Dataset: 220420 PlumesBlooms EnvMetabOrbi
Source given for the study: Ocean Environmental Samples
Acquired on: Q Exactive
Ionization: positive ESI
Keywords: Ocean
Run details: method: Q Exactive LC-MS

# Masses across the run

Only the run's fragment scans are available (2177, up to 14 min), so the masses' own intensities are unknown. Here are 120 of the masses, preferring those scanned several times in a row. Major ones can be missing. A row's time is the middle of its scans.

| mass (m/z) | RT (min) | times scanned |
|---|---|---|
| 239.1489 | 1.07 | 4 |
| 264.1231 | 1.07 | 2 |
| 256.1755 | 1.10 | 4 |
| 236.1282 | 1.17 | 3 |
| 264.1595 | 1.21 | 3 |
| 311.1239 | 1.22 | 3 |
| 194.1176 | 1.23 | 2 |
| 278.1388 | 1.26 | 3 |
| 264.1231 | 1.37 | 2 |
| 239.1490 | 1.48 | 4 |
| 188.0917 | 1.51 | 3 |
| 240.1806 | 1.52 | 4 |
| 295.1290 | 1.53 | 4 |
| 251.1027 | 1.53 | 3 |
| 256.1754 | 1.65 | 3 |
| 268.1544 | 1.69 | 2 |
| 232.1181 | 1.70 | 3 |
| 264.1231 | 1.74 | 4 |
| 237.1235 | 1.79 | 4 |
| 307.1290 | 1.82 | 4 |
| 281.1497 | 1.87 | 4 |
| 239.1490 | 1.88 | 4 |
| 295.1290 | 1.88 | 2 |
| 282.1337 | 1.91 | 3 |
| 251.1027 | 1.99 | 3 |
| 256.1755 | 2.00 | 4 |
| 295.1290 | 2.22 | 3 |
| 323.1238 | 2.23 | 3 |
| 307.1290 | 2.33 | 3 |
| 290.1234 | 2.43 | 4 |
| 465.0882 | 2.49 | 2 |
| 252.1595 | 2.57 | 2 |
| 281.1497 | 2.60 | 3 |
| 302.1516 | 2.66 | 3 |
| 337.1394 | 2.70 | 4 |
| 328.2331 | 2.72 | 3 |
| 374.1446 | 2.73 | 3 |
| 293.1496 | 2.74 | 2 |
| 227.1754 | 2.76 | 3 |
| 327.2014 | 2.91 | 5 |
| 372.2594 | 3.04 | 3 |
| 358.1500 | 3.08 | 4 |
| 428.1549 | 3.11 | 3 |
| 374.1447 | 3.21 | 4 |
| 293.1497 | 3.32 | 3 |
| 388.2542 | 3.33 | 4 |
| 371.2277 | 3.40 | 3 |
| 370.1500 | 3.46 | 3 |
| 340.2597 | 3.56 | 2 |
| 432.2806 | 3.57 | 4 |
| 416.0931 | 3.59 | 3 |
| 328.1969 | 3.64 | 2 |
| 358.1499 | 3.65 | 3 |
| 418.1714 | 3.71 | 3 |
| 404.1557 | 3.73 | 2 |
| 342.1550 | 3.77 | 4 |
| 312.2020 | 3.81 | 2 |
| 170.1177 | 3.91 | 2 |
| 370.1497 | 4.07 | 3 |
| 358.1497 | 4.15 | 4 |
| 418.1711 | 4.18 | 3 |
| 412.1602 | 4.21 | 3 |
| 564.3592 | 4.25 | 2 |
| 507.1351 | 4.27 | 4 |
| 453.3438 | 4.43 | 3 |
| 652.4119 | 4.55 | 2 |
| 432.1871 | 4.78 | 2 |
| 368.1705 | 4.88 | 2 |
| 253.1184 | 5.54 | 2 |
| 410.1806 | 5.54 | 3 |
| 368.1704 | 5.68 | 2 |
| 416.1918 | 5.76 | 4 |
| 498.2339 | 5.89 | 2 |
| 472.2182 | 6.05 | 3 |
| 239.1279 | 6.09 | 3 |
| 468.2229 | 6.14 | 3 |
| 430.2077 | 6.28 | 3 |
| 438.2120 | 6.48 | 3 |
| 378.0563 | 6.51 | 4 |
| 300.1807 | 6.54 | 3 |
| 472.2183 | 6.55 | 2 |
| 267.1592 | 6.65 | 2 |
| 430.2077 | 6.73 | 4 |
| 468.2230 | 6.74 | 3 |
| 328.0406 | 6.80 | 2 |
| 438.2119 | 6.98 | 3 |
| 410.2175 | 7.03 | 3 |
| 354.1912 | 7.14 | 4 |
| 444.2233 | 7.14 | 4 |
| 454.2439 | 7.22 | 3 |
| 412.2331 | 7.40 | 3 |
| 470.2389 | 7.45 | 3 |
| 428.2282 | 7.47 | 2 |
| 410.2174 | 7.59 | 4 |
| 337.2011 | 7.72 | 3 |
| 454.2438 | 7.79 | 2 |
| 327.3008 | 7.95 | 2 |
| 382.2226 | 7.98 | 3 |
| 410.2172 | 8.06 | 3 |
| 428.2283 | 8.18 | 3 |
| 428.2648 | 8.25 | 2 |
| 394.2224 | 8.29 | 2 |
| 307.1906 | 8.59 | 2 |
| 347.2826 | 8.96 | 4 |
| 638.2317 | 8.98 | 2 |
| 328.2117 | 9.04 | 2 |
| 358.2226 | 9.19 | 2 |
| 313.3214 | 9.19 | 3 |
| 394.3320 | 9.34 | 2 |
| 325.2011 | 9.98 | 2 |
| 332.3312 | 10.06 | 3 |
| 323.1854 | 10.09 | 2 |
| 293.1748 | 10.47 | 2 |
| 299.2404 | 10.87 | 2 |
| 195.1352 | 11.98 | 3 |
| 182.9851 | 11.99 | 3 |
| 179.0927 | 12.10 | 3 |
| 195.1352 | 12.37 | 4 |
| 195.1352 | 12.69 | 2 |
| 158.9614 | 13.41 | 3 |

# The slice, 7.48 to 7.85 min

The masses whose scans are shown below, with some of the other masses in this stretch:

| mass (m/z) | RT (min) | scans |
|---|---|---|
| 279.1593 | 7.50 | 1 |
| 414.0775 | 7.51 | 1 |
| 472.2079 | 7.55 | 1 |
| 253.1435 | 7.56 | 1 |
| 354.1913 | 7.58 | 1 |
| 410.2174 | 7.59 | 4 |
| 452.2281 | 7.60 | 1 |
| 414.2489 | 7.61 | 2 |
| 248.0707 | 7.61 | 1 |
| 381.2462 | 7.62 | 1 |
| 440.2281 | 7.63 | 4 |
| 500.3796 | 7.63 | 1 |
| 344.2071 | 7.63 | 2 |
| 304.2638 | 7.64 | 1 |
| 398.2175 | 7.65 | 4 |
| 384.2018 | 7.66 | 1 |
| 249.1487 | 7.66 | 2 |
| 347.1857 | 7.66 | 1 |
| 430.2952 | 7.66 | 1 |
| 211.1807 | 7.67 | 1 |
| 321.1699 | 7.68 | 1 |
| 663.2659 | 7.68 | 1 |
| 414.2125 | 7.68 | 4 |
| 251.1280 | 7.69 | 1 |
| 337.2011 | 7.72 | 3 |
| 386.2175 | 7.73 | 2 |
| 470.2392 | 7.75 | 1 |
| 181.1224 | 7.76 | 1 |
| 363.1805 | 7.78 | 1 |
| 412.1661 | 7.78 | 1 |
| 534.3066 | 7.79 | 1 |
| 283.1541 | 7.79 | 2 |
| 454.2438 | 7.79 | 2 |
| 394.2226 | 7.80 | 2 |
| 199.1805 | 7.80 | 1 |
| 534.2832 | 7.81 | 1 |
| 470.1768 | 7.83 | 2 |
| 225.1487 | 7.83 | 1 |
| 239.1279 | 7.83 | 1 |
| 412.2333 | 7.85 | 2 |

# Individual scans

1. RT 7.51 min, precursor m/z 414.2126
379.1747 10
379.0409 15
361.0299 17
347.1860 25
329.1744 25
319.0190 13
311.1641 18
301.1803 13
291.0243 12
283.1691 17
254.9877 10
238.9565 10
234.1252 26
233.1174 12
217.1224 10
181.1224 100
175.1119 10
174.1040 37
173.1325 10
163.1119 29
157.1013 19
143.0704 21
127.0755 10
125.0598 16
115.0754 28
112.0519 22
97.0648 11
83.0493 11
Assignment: Likely formula C20H28O8 ([M+NH4]+, ion C20H32NO8+). A better scan would help confirm this.
Peak assignments: 83.0493 = C5H7O+; 97.0648 = C6H9O+; 115.0754 = C6H11O2+; 125.0598 = C7H9O2+; 127.0755 = C7H11O2+; 143.0704 = C7H11O3+; 157.1013 = C12H13+; 163.1119 = C11H15O+; 173.1325 = C13H17+; 174.1040 = C12H14O+•; 175.1119 = C12H15O+; 181.1224 = C11H17O2+; 217.1224 = C14H17O2+ (C6H15NO6 lost); 233.1174 = C14H17O3+ (C6H15NO5 lost); 234.1252 = C14H18O3+•; 283.1691 = C19H23O2+; 301.1803 = C19H25O3+; 379.1747 = C20H27O7+ (H2O + NH3 lost)

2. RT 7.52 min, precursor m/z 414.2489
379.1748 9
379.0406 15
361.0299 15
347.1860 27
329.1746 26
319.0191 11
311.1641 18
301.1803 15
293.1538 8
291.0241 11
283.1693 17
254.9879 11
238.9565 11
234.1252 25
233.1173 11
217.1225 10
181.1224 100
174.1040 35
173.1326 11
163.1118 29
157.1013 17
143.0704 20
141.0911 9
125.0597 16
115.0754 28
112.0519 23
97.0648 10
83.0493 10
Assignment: Likely formula C21H32O7 ([M+NH4]+, ion C21H36NO7+).
Peak assignments: 83.0493 = C5H7O+; 97.0648 = C6H9O+; 115.0754 = C6H11O2+; 125.0597 = C7H9O2+; 141.0911 = C8H13O2+; 143.0704 = C7H11O3+; 157.1013 = C12H13+; 163.1118 = C11H15O+; 173.1326 = C13H17+; 174.1040 = C12H14O+•; 181.1224 = C11H17O2+; 217.1225 = C14H17O2+; 234.1252 = C14H18O3+•; 283.1693 = C19H23O2+; 301.1803 = C19H25O3+; 311.1641 = C20H23O3+; 329.1746 = C20H25O4+; 347.1860 = C20H27O5+

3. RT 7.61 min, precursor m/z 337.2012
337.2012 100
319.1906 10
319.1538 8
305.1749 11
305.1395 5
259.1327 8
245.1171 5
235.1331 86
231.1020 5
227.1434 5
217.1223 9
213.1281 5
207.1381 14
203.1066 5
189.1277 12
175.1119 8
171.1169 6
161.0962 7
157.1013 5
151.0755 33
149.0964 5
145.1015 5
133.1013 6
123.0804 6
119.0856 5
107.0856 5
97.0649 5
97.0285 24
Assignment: Ion formula C19H29O5+; adduct and structure open.
Peak assignments: 97.0285 = C5H5O2+; 97.0649 = C6H9O+; 107.0856 = C8H11+; 119.0856 = C9H11+; 123.0804 = C8H11O+; 133.1013 = C10H13+; 145.1015 = C11H13+ (C8H16O5 lost); 149.0964 = C10H13O+ (C9H16O4 lost); 151.0755 = C9H11O2+ (C10H18O3 lost); 157.1013 = C12H13+ (C7H16O5 lost); 161.0962 = C11H13O+ (C8H16O4 lost); 171.1169 = C13H15+ (C6H14O5 lost); 175.1119 = C12H15O+ (C7H14O4 lost); 189.1277 = C13H17O+ (C6H12O4 lost); 203.1066 = C13H15O2+ (C6H14O3 lost); 207.1381 = C13H19O2+ (C6H10O3 lost); 217.1223 = C14H17O2+ (C5H12O3 lost); 227.1434 = C16H19O+; 235.1331 = C14H19O3+ (C5H10O2 lost); 259.1327 = C16H19O3+; 305.1749 = C18H25O4+ (CH4O lost); 319.1906 = C19H27O4+ (H2O lost); 337.2012 = precursor

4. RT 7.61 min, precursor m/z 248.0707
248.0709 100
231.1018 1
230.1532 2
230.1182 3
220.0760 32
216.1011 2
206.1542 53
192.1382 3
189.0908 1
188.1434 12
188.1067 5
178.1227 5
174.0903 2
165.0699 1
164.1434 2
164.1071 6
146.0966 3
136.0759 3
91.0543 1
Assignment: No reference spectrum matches. Formula: undetermined. Neutral losses: CO to 220.0760.

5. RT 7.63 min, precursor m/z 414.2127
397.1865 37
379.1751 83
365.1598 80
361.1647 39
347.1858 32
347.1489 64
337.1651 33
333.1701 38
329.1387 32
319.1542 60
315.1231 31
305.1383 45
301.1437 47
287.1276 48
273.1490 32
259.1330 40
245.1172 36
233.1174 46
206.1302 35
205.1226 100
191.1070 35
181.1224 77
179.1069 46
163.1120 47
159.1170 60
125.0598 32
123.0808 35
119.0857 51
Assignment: Likely formula C20H28O8 ([M+NH4]+, ion C20H32NO8+).
Peak assignments: 119.0857 = C9H11+; 123.0808 = C8H11O+; 125.0598 = C7H9O2+; 159.1170 = C12H15+; 163.1120 = C11H15O+; 179.1069 = C11H15O2+; 181.1224 = C11H17O2+; 191.1070 = C12H15O2+; 205.1226 = C13H17O2+; 206.1302 = C13H18O2+•; 233.1174 = C14H17O3+ (C6H15NO5 lost); 273.1490 = C17H21O3+; 287.1276 = C17H19O4+; 301.1437 = C18H21O4+; 305.1383 = C17H21O5+; 315.1231 = C18H19O5+; 319.1542 = C18H23O5+; 329.1387 = C19H21O5+; 333.1701 = C19H25O5+; 337.1651 = C18H25O6+ (C2H7NO2 lost); 347.1489 = C19H23O6+; 361.1647 = C20H25O6+ (2 H2O + NH3 lost); 365.1598 = C19H25O7+; 379.1751 = C20H27O7+ (H2O + NH3 lost); 397.1865 = C20H29O8+ (NH3 lost)

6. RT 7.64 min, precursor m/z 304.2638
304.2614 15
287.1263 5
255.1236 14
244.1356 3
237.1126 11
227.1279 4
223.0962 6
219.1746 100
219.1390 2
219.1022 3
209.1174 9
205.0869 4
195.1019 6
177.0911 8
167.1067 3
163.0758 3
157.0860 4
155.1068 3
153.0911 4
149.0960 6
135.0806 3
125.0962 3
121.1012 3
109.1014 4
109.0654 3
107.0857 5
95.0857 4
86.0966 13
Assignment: Likely formula C20H33NO ([M+H]+, ion C20H34NO+). A better scan would help confirm this.
Chance of each structure for C20H33NO [M+H]+: 2,6-ditert-butyl-4-(piperidin-1-ylmethyl)phenol, CC(C)(C)c1cc(CN2CCCCC2)cc(C(C)(C)C)c1O 35%; 2,6-ditert-butyl-4-[(cyclopentylamino)methyl]phenol, CC(C)(C)c1cc(CNC2CCCC2)cc(C(C)(C)C)c1O 3%; something else 62%
Peak assignments: 86.0966 = C5H12N+; 107.0857 = C8H11+ (C12H23NO lost); 149.0960 = C10H13O+ (C10H21N lost); 219.1746 = C15H23O+ (C5H11N lost); 304.2614 = precursor

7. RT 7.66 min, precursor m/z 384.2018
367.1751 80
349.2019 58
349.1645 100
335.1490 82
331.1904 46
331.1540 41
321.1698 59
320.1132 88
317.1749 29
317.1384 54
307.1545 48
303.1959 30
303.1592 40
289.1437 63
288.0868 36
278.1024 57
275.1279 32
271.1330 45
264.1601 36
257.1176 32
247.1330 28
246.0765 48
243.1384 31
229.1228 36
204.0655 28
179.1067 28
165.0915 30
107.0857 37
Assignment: Ion formula C19H30NO7+; adduct and structure open.
Peak assignments: 107.0857 = C8H11+; 165.0915 = C10H13O2+; 179.1067 = C11H15O2+; 204.0655 = C11H10NO3+; 243.1384 = C16H19O2+; 247.1330 = C15H19O3+ (C4H11NO4 lost); 257.1176 = C16H17O3+; 264.1601 = C15H22NO3+ (C4H8O4 lost); 271.1330 = C17H19O3+; 275.1279 = C16H19O4+; 289.1437 = C17H21O4+; 303.1592 = C18H23O4+; 307.1545 = C17H23O5+ (C2H7NO2 lost); 317.1384 = C18H21O5+; 321.1698 = C18H25O5+ (CH5NO2 lost); 331.1540 = C19H23O5+ (2 H2O + NH3 lost); 335.1490 = C18H23O6+; 349.1645 = C19H25O6+ (H2O + NH3 lost); 367.1751 = C19H27O7+ (NH3 lost)

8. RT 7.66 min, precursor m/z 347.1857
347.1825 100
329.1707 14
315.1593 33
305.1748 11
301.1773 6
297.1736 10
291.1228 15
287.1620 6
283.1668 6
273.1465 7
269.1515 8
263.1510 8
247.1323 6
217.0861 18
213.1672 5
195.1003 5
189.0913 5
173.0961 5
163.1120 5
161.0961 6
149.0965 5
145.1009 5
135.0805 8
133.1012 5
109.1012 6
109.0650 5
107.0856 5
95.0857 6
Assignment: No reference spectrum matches. Tentative formulas, best first: C20H27O5+, score 0.47. Neutral losses: CH4O to 315.1593, C2H2O to 305.1748, C4H8 to 291.1228. Small ions: 163.1120 C11H15O+, 149.0965 C10H13O+, 145.1009 C11H13+, 135.0805 C9H11O+, 133.1012 C10H13+, 109.1012 C8H13+, 109.0650 C7H9O+, 107.0856 C8H11+, 95.0857 C7H11+.

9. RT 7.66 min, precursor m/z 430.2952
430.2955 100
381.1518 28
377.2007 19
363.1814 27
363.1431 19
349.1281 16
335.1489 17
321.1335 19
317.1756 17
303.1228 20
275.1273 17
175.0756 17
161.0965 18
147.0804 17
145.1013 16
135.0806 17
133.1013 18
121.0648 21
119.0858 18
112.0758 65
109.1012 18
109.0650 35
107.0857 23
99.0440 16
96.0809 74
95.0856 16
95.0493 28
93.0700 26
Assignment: Ion formula C26H40NO4+; adduct and structure open.
Peak assignments: 93.0700 = C7H9+; 95.0493 = C6H7O+; 95.0856 = C7H11+; 96.0809 = C6H10N+; 99.0440 = C5H7O2+; 107.0857 = C8H11+; 109.0650 = C7H9O+; 109.1012 = C8H13+; 112.0758 = C6H10NO+; 119.0858 = C9H11+; 121.0648 = C8H9O+; 133.1013 = C10H13+; 135.0806 = C9H11O+; 145.1013 = C11H13+; 147.0804 = C10H11O+; 161.0965 = C11H13O+; 175.0756 = C11H11O2+; 275.1273 = C16H19O4+ (C10H21N lost); 317.1756 = C19H25O4+ (C7H15N lost); 430.2955 = precursor

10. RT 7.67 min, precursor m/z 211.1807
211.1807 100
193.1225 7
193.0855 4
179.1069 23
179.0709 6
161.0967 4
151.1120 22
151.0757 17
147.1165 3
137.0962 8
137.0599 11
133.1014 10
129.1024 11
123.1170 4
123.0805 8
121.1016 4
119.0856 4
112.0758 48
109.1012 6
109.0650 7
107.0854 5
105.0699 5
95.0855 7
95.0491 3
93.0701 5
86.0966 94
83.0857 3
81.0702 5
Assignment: Tentatively N-cyclohexylpiperidine-1-carboxamide, O=C(NC1CCCCC1)N1CCCCC1 or a related isomer (C12H22N2O, [M+H]+).
Chance of each structure for C12H22N2O [M+H]+: N-cyclohexylpiperidine-1-carboxamide, O=C(NC1CCCCC1)N1CCCCC1 27%; something else 73%
Peak assignments: 81.0702 = C6H9+ (C6H14N2O lost); 86.0966 = C5H12N+ (C7H11NO lost); 93.0701 = C7H9+ (C5H14N2O lost); 95.0855 = C7H11+ (C5H12N2O lost); 105.0699 = C8H9+; 107.0854 = C8H11+ (C4H12N2O lost); 109.0650 = C7H9O+ (C5H14N2 lost); 109.1012 = C8H13+ (C4H10N2O lost); 112.0758 = C6H10NO+ (C6H13N lost); 123.0805 = C8H11O+ (C4H12N2 lost); 129.1024 = C6H13N2O+ (C6H10 lost); 133.1014 = C10H13+; 137.0962 = C9H13O+ (C3H10N2 lost); 151.1120 = C10H15O+ (C2H8N2 lost); 211.1807 = precursor

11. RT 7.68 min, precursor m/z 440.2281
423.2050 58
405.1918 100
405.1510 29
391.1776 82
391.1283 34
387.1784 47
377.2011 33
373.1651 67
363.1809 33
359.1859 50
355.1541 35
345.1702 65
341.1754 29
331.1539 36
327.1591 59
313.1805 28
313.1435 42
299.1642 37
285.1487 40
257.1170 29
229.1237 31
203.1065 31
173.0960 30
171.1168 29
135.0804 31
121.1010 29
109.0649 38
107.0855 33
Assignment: Ion formula C22H34NO8+; adduct and structure open.
Peak assignments: 107.0855 = C8H11+; 109.0649 = C7H9O+; 121.1010 = C9H13+; 135.0804 = C9H11O+; 171.1168 = C13H15+; 173.0960 = C12H13O+; 203.1065 = C13H15O2+; 299.1642 = C19H23O3+; 313.1435 = C19H21O4+; 313.1805 = C20H25O3+; 327.1591 = C20H23O4+; 331.1539 = C19H23O5+; 341.1754 = C21H25O4+; 345.1702 = C20H25O5+; 355.1541 = C21H23O5+; 359.1859 = C21H27O5+; 363.1809 = C20H27O6+ (C2H7NO2 lost); 373.1651 = C21H25O6+; 405.1918 = C22H29O7+ (H2O + NH3 lost)

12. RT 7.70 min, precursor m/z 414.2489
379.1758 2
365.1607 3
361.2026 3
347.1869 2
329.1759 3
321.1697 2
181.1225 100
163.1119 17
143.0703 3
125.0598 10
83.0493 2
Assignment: Likely formula C21H32O7 ([M+NH4]+, ion C21H36NO7+).
Peak assignments: 125.0598 = C7H9O2+; 163.1119 = C11H15O+; 181.1225 = C11H17O2+

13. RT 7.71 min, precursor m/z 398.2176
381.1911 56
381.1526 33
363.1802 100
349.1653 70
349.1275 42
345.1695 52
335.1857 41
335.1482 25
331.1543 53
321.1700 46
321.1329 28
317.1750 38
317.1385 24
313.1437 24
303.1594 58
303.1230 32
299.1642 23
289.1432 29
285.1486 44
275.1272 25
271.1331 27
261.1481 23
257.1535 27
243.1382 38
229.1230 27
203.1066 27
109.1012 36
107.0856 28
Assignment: Likely formula C20H28O7 ([M+NH4]+, ion C20H32NO7+).
Peak assignments: 107.0856 = C8H11+; 109.1012 = C8H13+; 203.1066 = C13H15O2+ (C7H17NO5 lost); 257.1535 = C17H21O2+; 261.1481 = C16H21O3+ (C4H11NO4 lost); 271.1331 = C17H19O3+; 285.1486 = C18H21O3+; 289.1432 = C17H21O4+; 299.1642 = C19H23O3+; 303.1230 = C17H19O5+; 303.1594 = C18H23O4+; 313.1437 = C19H21O4+; 317.1385 = C18H21O5+; 317.1750 = C19H25O4+; 321.1329 = C17H21O6+; 321.1700 = C18H25O5+ (C2H7NO2 lost); 331.1543 = C19H23O5+; 335.1482 = C18H23O6+; 335.1857 = C19H27O5+ (CH5NO2 lost); 345.1695 = C20H25O5+ (2 H2O + NH3 lost); 349.1653 = C19H25O6+; 363.1802 = C20H27O6+ (H2O + NH3 lost); 381.1911 = C20H29O7+ (NH3 lost)

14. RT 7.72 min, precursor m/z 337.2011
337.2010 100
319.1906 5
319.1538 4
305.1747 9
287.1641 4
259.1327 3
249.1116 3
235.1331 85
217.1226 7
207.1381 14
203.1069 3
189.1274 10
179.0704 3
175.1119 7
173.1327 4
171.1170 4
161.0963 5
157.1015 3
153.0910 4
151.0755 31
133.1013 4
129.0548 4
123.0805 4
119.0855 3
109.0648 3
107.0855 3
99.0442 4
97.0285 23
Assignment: Ion formula C19H29O5+; adduct and structure open.
Peak assignments: 97.0285 = C5H5O2+; 99.0442 = C5H7O2+; 123.0805 = C8H11O+; 129.0548 = C6H9O3+; 133.1013 = C10H13+; 151.0755 = C9H11O2+ (C10H18O3 lost); 153.0910 = C9H13O2+ (C10H16O3 lost); 161.0963 = C11H13O+ (C8H16O4 lost); 171.1170 = C13H15+ (C6H14O5 lost); 173.1327 = C13H17+ (C6H12O5 lost); 175.1119 = C12H15O+ (C7H14O4 lost); 189.1274 = C13H17O+ (C6H12O4 lost); 207.1381 = C13H19O2+ (C6H10O3 lost); 217.1226 = C14H17O2+ (C5H12O3 lost); 235.1331 = C14H19O3+ (C5H10O2 lost); 287.1641 = C18H23O3+; 305.1747 = C18H25O4+ (CH4O lost); 319.1906 = C19H27O4+ (H2O lost); 337.2010 = precursor

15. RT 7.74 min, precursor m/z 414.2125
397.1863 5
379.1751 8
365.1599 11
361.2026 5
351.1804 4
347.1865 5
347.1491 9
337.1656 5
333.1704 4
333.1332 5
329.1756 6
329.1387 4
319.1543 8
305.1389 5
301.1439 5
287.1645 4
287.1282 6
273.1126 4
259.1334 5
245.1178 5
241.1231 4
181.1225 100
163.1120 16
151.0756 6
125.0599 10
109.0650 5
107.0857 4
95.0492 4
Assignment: Likely formula C20H28O8 ([M+NH4]+, ion C20H32NO8+).
Peak assignments: 95.0492 = C6H7O+; 107.0857 = C8H11+; 109.0650 = C7H9O+; 125.0599 = C7H9O2+; 151.0756 = C9H11O2+; 163.1120 = C11H15O+; 181.1225 = C11H17O2+; 287.1282 = C17H19O4+; 287.1645 = C18H23O3+; 301.1439 = C18H21O4+; 305.1389 = C17H21O5+; 319.1543 = C18H23O5+; 333.1332 = C18H21O6+; 333.1704 = C19H25O5+; 337.1656 = C18H25O6+ (C2H7NO2 lost); 347.1491 = C19H23O6+; 351.1804 = C19H27O6+ (CH5NO2 lost); 365.1599 = C19H25O7+; 379.1751 = C20H27O7+ (H2O + NH3 lost); 397.1863 = C20H29O8+ (NH3 lost)

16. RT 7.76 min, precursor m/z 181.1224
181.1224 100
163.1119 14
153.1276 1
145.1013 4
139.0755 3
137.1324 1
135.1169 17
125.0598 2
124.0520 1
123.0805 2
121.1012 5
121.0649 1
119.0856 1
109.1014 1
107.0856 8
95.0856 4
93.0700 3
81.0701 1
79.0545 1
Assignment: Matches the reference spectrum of Dihydroactinidiolide. Formula C11H16O2, ion [M+H]+, structure CC1(C)CCCC2(C)OC(=O)C=C12. (Organoheterocyclic compounds / Benzofurans).
Peak assignments: 81.0701 = C6H9+ (C5H8O2 lost); 93.0700 = C7H9+ (C4H8O2 lost); 95.0856 = C7H11+ (C4H6O2 lost); 107.0856 = C8H11+ (C3H6O2 lost); 109.1014 = C8H13+ (C3H4O2 lost); 119.0856 = C9H11+ (C2H6O2 lost); 121.1012 = C9H13+ (C2H4O2 lost); 123.0805 = C8H11O+ (C3H6O lost); 125.0598 = C7H9O2+ (C4H8 lost); 135.1169 = C10H15+ (CH2O2 lost); 137.1324 = C10H17+ (CO2 lost); 139.0755 = C8H11O2+ (C3H6 lost); 145.1013 = C11H13+ (2 H2O lost); 153.1276 = C10H17O+ (CO lost); 163.1119 = C11H15O+ (H2O lost); 181.1224 = precursor

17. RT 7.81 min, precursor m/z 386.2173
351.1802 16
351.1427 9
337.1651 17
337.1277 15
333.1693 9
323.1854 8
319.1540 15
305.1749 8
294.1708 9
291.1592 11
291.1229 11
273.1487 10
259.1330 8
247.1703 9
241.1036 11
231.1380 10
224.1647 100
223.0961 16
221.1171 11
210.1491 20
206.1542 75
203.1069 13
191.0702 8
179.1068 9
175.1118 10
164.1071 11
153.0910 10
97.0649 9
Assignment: Likely formula C19H31NO7 ([M+H]+, ion C19H32NO7+).
Peak assignments: 97.0649 = C6H9O+; 153.0910 = C9H13O2+; 164.1071 = C10H14NO+; 175.1118 = C12H15O+; 179.1068 = C11H15O2+; 191.0702 = C11H11O3+; 203.1069 = C13H15O2+; 206.1542 = C13H20NO+ (C6H12O6 lost); 210.1491 = C12H20NO2+ (C7H12O5 lost); 221.1171 = C13H17O3+ (C6H15NO4 lost); 223.0961 = C12H15O4+ (C7H17NO3 lost); 224.1647 = C13H22NO2+ (C6H10O5 lost); 247.1703 = C16H23O2+ (C3H9NO5 lost); 259.1330 = C16H19O3+; 273.1487 = C17H21O3+; 291.1229 = C16H19O5+; 291.1592 = C17H23O4+; 294.1708 = C16H24NO4+ (C3H8O3 lost); 305.1749 = C18H25O4+; 319.1540 = C18H23O5+; 323.1854 = C18H27O5+ (CH5NO2 lost); 333.1693 = C19H25O5+ (2 H2O + NH3 lost); 337.1651 = C18H25O6+; 351.1802 = C19H27O6+ (H2O + NH3 lost)

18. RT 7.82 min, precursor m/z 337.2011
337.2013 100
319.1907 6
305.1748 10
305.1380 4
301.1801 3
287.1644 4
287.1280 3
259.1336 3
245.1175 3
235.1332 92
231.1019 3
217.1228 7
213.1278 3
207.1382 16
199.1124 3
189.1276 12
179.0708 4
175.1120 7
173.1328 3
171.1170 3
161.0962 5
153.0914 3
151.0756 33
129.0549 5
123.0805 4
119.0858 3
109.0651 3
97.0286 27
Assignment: Likely formula C19H28O5 ([M+H]+, ion C19H29O5+).
Peak assignments: 97.0286 = C5H5O2+; 123.0805 = C8H11O+; 129.0549 = C6H9O3+; 151.0756 = C9H11O2+ (C10H18O3 lost); 161.0962 = C11H13O+ (C8H16O4 lost); 175.1120 = C12H15O+ (C7H14O4 lost); 179.0708 = C10H11O3+ (C9H18O2 lost); 189.1276 = C13H17O+ (C6H12O4 lost); 207.1382 = C13H19O2+ (C6H10O3 lost); 217.1228 = C14H17O2+ (C5H12O3 lost); 235.1332 = C14H19O3+ (C5H10O2 lost); 287.1644 = C18H23O3+; 305.1748 = C18H25O4+ (CH4O lost); 319.1907 = C19H27O4+ (H2O lost); 337.2013 = precursor

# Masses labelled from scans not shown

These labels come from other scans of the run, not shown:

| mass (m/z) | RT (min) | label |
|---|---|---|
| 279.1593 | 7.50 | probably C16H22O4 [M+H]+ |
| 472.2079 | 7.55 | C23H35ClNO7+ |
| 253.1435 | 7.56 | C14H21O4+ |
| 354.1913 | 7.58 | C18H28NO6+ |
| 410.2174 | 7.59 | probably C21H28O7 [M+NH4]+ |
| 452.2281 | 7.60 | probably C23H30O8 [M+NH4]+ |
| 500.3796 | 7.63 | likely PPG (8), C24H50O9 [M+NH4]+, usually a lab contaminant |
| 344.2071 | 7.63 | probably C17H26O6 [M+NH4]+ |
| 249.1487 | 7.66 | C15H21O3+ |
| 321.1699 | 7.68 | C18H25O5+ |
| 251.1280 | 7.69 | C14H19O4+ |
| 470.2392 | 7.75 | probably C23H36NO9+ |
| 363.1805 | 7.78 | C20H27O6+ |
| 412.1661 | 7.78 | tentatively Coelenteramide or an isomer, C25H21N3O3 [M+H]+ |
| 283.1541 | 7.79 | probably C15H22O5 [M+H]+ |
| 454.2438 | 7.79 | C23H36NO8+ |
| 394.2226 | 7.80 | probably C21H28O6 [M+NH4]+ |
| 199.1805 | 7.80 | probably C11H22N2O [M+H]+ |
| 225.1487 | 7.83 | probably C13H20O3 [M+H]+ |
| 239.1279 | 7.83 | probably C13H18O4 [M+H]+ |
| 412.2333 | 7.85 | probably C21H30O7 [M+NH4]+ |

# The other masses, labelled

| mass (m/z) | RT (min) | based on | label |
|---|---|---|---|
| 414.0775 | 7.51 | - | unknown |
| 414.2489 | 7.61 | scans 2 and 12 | probably C21H32O7 [M+NH4]+ |
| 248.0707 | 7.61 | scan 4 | unknown |
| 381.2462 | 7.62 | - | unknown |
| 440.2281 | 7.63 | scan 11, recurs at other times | C22H34NO8+ (perhaps background, or a peak's tail) |
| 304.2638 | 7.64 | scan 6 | probably C20H33NO [M+H]+ |
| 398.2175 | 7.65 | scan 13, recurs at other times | probably C20H28O7 [M+NH4]+ (perhaps background, or a peak's tail) |
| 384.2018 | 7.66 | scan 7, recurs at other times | C19H30NO7+ (perhaps background, or a peak's tail) |
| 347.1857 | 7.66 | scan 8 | unknown |
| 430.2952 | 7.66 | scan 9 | C26H40NO4+ |
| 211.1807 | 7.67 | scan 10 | tentatively N-cyclohexylpiperidine-1-carboxamide or an isomer, C12H22N2O [M+H]+, usually a lab contaminant |
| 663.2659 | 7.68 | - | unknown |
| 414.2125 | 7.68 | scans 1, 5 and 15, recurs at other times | probably C20H28O8 [M+NH4]+ (perhaps background, or a peak's tail) |
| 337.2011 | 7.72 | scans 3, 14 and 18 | probably C19H28O5 [M+H]+ |
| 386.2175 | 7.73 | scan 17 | probably C19H31NO7 [M+H]+ |
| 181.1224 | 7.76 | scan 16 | putatively Dihydroactinidiolide, C11H16O2 [M+H]+ |
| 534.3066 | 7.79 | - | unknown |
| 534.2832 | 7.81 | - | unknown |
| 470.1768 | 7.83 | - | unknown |